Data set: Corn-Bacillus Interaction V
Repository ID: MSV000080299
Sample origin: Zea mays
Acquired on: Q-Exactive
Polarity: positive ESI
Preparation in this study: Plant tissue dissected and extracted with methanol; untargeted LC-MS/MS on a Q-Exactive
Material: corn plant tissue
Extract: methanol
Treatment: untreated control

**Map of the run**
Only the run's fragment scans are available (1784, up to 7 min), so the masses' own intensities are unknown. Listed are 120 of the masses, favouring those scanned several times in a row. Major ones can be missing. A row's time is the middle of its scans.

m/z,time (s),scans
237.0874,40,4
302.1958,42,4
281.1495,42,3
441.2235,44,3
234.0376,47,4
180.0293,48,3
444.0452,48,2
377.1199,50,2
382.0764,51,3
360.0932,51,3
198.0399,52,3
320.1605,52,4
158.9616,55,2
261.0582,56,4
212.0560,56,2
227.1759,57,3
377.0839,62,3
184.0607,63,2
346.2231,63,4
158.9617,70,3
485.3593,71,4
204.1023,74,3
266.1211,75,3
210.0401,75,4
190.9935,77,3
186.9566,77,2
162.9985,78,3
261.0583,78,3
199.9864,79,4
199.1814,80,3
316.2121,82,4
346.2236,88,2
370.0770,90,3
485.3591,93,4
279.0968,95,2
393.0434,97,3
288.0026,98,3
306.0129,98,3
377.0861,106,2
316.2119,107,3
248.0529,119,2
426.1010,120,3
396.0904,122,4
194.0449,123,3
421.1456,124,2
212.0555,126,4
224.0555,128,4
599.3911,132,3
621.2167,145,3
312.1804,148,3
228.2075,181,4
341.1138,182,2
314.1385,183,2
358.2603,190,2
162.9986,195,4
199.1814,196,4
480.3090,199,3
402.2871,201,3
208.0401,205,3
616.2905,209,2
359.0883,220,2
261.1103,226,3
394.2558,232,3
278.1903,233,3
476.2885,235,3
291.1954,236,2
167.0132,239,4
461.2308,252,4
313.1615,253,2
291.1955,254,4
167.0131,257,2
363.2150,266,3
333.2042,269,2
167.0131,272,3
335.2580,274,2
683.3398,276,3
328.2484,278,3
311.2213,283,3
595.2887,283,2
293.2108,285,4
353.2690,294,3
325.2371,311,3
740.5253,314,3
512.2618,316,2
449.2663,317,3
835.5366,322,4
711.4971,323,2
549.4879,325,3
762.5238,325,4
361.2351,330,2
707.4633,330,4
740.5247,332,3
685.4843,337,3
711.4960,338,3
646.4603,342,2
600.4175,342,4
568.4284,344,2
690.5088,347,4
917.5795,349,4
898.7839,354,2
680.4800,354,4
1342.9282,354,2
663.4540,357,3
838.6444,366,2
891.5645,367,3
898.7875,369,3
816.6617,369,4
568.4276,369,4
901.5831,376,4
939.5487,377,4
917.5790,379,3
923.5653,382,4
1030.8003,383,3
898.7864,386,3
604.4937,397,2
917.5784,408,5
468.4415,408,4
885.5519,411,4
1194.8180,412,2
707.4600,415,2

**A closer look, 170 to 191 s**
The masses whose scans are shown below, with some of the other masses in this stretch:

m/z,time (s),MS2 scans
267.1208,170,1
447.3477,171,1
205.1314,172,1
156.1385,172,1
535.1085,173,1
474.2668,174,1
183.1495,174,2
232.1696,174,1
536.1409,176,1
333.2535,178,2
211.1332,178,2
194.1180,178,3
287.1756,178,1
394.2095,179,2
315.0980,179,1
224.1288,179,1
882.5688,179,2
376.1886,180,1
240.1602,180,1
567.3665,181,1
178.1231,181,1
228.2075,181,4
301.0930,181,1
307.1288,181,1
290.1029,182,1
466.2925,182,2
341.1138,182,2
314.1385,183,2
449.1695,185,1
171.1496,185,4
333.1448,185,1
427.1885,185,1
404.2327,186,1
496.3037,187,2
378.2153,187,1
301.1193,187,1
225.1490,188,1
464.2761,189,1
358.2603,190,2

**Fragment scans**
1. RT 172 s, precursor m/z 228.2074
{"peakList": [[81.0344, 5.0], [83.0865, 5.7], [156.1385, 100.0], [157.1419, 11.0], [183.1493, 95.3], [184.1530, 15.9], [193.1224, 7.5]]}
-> Tentative composition C12H26N3O+. A better scan would help confirm this.
Peak formulas, by exact mass:
- 81.0344 = C5H5O+
- 83.0865 = C6H11+ (loss of C6H15N3O)
- 156.1385 = C9H18NO+ (loss of C3H8N2)
- 183.1493 = C10H19N2O+ (loss of C2H7N)

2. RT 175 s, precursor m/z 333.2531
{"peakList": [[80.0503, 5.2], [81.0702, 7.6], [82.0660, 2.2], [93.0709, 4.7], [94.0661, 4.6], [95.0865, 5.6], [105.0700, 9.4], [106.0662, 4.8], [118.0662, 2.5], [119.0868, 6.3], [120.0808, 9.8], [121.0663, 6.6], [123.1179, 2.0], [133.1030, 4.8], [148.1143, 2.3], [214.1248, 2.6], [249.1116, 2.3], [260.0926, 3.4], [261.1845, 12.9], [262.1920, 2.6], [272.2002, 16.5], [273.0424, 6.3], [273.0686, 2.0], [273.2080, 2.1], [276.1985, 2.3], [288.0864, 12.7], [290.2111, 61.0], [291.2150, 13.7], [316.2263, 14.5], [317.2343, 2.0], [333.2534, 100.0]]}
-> Formula only (level 4): C20H32N2O2, [M+H]+.
Peak formulas, by exact mass:
- 80.0503 = C5H6N+
- 81.0702 = C6H9+
- 93.0709 = C7H9+
- 94.0661 = C6H8N+
- 95.0865 = C7H11+
- 105.0700 = C8H9+
- 106.0662 = C7H8N+
- 120.0808 = C8H10N+
- 261.1845 = C17H25O2+ (loss of C3H8N2)
- 272.2002 = C18H26NO+ (loss of C2H7NO)
- 290.2111 = C18H28NO2+ (loss of C2H5N)
- 316.2263 = C20H30NO2+ (loss of NH3)
- 333.2534 = precursor

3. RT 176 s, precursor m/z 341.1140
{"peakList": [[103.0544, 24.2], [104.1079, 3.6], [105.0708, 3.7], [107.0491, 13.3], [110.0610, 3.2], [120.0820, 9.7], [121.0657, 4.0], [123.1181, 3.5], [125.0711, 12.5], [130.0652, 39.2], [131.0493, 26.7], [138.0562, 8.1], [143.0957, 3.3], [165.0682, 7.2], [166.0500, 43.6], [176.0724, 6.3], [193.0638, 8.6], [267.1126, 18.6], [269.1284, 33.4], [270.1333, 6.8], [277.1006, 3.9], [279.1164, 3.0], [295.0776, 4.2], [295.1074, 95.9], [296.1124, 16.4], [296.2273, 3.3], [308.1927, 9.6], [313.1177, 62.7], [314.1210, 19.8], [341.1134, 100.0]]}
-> Tentative composition C18H17N2O5+.
Peak formulas, by exact mass:
- 103.0544 = C8H7+
- 107.0491 = C7H7O+
- 121.0657 = C8H9O+
- 125.0711 = C6H9N2O+
- 130.0652 = C9H8N+
- 131.0493 = C9H7O+
- 166.0500 = C8H8NO3+ (loss of C10H9NO2)
- 193.0638 = C14H9O+ (loss of C4H8N2O4)
- 267.1126 = C16H15N2O2+ (loss of C2H2O3)
- 269.1284 = C16H17N2O2+ (loss of C2O3)
- 295.1074 = C17H15N2O3+ (loss of CH2O2)
- 313.1177 = C17H17N2O4+ (loss of CO)
- 341.1134 = precursor

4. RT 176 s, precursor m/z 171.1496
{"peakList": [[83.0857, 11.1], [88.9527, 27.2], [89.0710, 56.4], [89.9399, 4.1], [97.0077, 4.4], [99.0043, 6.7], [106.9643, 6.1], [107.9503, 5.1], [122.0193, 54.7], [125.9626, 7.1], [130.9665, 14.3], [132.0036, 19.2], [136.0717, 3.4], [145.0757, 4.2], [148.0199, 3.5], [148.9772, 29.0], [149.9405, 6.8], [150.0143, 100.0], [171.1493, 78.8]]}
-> Tentative composition C9H19N2O+. The call may need more than this one scan. Some main peaks are unassigned, so the spectrum may be mixed.

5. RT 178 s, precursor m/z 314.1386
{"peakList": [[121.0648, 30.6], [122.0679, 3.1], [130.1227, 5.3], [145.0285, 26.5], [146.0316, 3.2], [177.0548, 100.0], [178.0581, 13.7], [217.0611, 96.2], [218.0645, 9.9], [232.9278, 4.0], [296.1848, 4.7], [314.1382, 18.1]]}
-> Composition C18H20NO4+; not identified further.
Peak formulas, by exact mass:
- 121.0648 = C8H9O+ (loss of C10H11NO3)
- 145.0285 = C9H5O2+ (loss of C9H15NO2)
- 177.0548 = C10H9O3+ (loss of C8H11NO)
- 314.1382 = precursor

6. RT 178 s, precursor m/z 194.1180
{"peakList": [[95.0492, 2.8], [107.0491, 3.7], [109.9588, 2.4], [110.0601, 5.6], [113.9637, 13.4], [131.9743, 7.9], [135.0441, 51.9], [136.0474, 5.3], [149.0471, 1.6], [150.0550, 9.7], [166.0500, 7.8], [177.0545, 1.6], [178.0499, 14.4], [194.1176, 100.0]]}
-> C11H16NO2+; most likely C11H15NO2 as [M+H]+. No structure assigned.
Peak formulas, by exact mass:
- 95.0492 = C6H7O+ (loss of C5H9NO)
- 107.0491 = C7H7O+ (loss of C4H9NO)
- 110.0601 = C6H8NO+ (loss of C5H8O)
- 135.0441 = C8H7O2+ (loss of C3H9N)
- 150.0550 = C8H8NO2+ (loss of C3H8)
- 194.1176 = precursor

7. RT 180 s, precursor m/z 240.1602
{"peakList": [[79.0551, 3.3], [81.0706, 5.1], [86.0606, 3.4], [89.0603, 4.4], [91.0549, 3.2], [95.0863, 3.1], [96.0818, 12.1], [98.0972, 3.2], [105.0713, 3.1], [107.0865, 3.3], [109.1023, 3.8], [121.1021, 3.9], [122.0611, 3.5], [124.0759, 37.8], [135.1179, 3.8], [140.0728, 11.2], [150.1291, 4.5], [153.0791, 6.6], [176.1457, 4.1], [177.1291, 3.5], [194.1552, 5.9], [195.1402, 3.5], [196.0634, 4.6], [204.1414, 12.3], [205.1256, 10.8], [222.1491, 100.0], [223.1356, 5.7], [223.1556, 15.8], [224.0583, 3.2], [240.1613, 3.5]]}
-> C13H22NO3+; most likely C13H21NO3 as [M+H]+. No structure assigned.
Peak formulas, by exact mass:
- 81.0706 = C6H9+ (loss of C7H13NO3)
- 96.0818 = C6H10N+ (loss of C7H12O3)
- 124.0759 = C7H10NO+ (loss of C6H12O2)
- 194.1552 = C12H20NO+ (loss of CH2O2)
- 222.1491 = C13H20NO2+ (loss of H2O)
- 223.1556 = C13H21NO2+•
- 240.1613 = precursor

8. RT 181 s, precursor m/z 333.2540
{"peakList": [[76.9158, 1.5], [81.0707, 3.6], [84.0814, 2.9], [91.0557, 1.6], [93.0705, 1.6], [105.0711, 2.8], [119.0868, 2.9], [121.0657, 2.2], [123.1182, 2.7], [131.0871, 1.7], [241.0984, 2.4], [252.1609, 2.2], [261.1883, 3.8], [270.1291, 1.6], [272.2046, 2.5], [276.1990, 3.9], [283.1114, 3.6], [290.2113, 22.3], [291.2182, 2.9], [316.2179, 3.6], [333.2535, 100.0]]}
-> Low-mass fragments fit 121.0657 C8H9O+, 93.0705 C7H9+, 84.0814 C5H10N+, 81.0707 C6H9+. Tentative formulas, best first: C20H33N2O2+ 0.26. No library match.

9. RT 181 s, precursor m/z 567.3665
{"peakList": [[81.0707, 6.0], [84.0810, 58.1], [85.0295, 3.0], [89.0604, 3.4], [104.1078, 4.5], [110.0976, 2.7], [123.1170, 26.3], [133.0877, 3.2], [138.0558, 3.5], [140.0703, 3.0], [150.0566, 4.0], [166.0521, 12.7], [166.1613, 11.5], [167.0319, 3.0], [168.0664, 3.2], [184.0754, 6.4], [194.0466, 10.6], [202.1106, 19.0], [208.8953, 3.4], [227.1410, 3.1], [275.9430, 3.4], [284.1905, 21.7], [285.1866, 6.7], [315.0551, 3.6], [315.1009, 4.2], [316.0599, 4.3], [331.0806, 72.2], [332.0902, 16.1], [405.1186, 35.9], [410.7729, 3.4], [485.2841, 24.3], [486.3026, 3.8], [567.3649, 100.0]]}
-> Low-mass fragments fit 123.1170 C9H15+, 104.1078 C5H14NO+, 84.0810 C5H10N+, 81.0707 C6H9+. No formula scored well. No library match.

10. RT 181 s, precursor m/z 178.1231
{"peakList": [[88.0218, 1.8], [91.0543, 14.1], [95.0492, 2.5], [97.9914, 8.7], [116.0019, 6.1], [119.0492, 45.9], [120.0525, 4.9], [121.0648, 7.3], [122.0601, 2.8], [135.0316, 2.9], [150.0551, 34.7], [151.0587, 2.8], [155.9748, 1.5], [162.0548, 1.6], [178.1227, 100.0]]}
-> Composition C11H16NO+; not identified further.
Peak formulas, by exact mass:
- 91.0543 = C7H7+ (loss of C4H9NO)
- 95.0492 = C6H7O+ (loss of C5H9N)
- 119.0492 = C8H7O+ (loss of C3H9N)
- 121.0648 = C8H9O+ (loss of C3H7N)
- 122.0601 = C7H8NO+ (loss of C4H8)
- 178.1227 = precursor

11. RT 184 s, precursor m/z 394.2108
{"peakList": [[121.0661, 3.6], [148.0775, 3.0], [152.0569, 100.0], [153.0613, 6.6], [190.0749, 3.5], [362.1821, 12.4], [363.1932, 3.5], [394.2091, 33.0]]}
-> C18H28N5O5+; most likely C18H27N5O5 as [M+H]+. No structure assigned.
Structure candidates for C18H27N5O5 [M+H]+, most likely first:
- 0.15 CCCCCCCC(=O)Nc1nc2c(ncn2C2CC(O)C(CO)O2)c(=O)[nH]1 (in silico)
- 0.04 CCCCCCCC(=O)C1(n2cnc3c(=O)[nH]c(N)nc32)CC(O)C(CO)O1
- 0.04 Nc1nc2c(ncn2CCC(CO)(CO)COC(=O)C2CCCCC2)c(=O)[nH]1
- 0.77 other
Peak formulas, by exact mass:
- 152.0569 = C5H6N5O+
- 362.1821 = C17H24N5O4+ (loss of CH4O)
- 394.2091 = precursor

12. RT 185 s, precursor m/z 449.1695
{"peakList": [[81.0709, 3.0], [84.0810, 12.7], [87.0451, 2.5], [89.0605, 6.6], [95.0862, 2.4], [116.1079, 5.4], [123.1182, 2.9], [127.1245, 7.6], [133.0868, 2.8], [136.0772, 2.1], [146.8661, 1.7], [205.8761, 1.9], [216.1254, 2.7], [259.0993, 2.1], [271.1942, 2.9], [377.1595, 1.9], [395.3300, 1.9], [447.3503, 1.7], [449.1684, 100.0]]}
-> [M+Na]+ of C23H26N2O6; best candidate, uncertain: COc1cc(C=CC(=O)NCCCNC(=O)C=Cc2ccc(O)c(OC)c2)ccc1O. Another ion of the same compound would help confirm this.
Peak formulas, by exact mass:
- 81.0709 = C6H9+
- 84.0810 = C5H10N+
- 87.0451 = C4H7O2+
- 95.0862 = C7H11+
- 116.1079 = C6H14NO+
- 216.1254 = C13H16N2O+•
- 259.0993 = C18H13NO+•
- 377.1595 = C21H24NNaO4+•
- 449.1684 = precursor

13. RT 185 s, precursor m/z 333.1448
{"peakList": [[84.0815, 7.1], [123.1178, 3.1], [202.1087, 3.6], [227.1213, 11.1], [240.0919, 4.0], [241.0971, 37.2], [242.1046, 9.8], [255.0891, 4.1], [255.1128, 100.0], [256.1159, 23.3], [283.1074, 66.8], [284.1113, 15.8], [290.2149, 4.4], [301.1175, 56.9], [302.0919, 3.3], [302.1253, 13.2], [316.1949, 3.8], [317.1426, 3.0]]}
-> C17H21N2O5+; most likely C17H20N2O5 as [M+H]+. No structure assigned.
Peak formulas, by exact mass:
- 84.0815 = C5H10N+
- 241.0971 = C14H13N2O2+ (loss of C3H8O3)
- 255.1128 = C15H15N2O2+ (loss of C2H6O3)
- 283.1074 = C16H15N2O3+
- 301.1175 = C16H17N2O4+ (loss of CH4O)
- 302.1253 = C16H18N2O4+•

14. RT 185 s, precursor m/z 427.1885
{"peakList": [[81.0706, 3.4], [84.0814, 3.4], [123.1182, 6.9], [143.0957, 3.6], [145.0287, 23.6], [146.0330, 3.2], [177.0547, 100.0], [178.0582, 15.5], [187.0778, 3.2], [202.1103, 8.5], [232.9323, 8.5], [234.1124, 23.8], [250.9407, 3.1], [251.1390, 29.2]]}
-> Appears at about the same time as scan 12, and together they fit one molecule, C23H26N2O6, as [M+Na]+ there and [M+H]+ here. [M+H]+ of C23H26N2O6; best candidate, uncertain: COc1cc(C=CC(=O)NCCCNC(=O)C=Cc2ccc(O)c(OC)c2)ccc1O.
Structure candidates for C23H26N2O6 [M+H]+, most likely first:
- 0.55 COc1cc(C=CC(=O)NCCCNC(=O)C=Cc2ccc(O)c(OC)c2)ccc1O
- 0.45 other
Peak formulas, by exact mass:
- 145.0287 = C9H5O2+
- 177.0547 = C10H9O3+
- 234.1124 = C13H16NO3+ (loss of C10H11NO3)
- 251.1390 = C13H19N2O3+ (loss of C10H8O3)

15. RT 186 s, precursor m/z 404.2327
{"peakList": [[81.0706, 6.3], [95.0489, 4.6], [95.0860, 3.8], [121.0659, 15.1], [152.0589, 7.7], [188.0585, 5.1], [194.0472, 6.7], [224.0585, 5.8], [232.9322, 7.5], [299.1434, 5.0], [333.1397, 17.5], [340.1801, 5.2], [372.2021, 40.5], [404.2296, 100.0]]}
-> Low-mass fragments fit 95.0860 C7H11+, 81.0706 C6H9+. No formula scored well. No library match.

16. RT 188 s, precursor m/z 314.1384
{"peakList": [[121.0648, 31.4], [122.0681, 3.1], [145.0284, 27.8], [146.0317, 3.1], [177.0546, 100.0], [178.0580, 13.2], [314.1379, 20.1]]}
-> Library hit: feruloyltyramine; C18H19NO4; [M+H]+; C(Cc1ccc(O)cc1)N=C(O)C=Cc1ccc(O)c(OC)c1.
Peak formulas, by exact mass:
- 121.0648 = C8H9O+ (loss of C10H11NO3)
- 145.0284 = C9H5O2+ (loss of C9H15NO2)
- 177.0546 = C10H9O3+ (loss of C8H11NO)
- 314.1379 = precursor

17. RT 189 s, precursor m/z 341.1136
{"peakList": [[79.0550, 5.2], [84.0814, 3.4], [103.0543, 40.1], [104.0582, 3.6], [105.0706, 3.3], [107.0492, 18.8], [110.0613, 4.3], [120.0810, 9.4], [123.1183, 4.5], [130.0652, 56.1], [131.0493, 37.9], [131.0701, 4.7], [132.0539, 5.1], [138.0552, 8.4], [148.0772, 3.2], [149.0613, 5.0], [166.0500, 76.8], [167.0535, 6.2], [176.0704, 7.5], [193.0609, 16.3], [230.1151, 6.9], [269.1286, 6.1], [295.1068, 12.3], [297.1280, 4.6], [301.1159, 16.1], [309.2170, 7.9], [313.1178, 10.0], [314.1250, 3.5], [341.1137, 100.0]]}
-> Tentative composition C18H17N2O5+.
Peak formulas, by exact mass:
- 79.0550 = C6H7+
- 84.0814 = C5H10N+
- 103.0543 = C8H7+
- 105.0706 = C8H9+
- 107.0492 = C7H7O+
- 120.0810 = C8H10N+
- 130.0652 = C9H8N+
- 131.0493 = C9H7O+
- 138.0552 = C7H8NO2+
- 166.0500 = C8H8NO3+ (loss of C10H9NO2)
- 176.0704 = C10H10NO2+ (loss of C8H7NO3)
- 193.0609 = C9H9N2O3+ (loss of C9H8O2)
- 269.1286 = C16H17N2O2+ (loss of C2O3)
- 295.1068 = C17H15N2O3+ (loss of CH2O2)
- 313.1178 = C17H17N2O4+ (loss of CO)
- 341.1137 = precursor

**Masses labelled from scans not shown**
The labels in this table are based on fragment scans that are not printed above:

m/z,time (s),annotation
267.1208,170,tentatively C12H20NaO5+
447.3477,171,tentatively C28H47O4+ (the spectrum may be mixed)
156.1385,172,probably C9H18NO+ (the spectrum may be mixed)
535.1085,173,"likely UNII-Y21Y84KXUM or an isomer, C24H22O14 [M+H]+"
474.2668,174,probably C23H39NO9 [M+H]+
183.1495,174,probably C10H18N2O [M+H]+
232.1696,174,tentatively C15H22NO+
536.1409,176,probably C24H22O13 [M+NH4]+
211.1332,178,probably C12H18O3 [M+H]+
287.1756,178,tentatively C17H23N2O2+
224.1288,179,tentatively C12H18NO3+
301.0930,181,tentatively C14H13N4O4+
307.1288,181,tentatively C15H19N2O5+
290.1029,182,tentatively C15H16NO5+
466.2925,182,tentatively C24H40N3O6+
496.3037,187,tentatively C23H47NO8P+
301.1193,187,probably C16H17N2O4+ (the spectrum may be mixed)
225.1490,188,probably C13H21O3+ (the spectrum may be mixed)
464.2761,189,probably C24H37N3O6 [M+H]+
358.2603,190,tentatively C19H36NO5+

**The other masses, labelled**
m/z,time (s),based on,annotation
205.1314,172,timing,probably [M+Na]+ of the molecule that gives 183.1495 (C10H18N2O)
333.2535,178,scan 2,probably C20H32N2O2 [M+H]+
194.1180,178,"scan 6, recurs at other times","probably C11H15NO2 [M+H]+ (perhaps background, or a peak's tail)"
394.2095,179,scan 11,probably C18H27N5O5 [M+H]+
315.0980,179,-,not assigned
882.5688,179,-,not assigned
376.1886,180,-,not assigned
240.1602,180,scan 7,probably C13H21NO3 [M+H]+
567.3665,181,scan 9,not assigned
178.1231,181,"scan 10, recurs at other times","C11H16NO+ (perhaps background, or a peak's tail)"
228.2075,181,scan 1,tentatively C12H26N3O+
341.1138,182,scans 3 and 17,tentatively C18H17N2O5+
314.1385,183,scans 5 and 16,"putatively feruloyltyramine, C18H19NO4 [M+H]+"
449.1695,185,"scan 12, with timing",probably [M+Na]+ of the molecule that gives 427.1885 (C23H26N2O6)
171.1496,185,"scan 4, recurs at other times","tentatively C9H19N2O+ (the spectrum may be mixed) (perhaps background, or a peak's tail)"
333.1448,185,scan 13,probably C17H20N2O5 [M+H]+
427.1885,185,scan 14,"tentatively COc1cc(C=CC(=O)NCCCNC(=O)C=Cc2ccc(O)c(OC)c2)ccc1O, C23H26N2O6 [M+H]+"
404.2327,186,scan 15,not assigned
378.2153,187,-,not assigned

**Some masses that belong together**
- At 174 s, 2 masses probably come from one molecule, C10H18N2O: 183.1495 [M+H]+ and 205.1314 [M+Na]+.
- At 185 s, 2 masses probably come from one molecule, tentatively COc1cc(C=CC(=O)NCCCNC(=O)C=Cc2ccc(O)c(OC)c2)ccc1O (C23H26N2O6): 427.1885 [M+H]+ and 449.1695 [M+Na]+.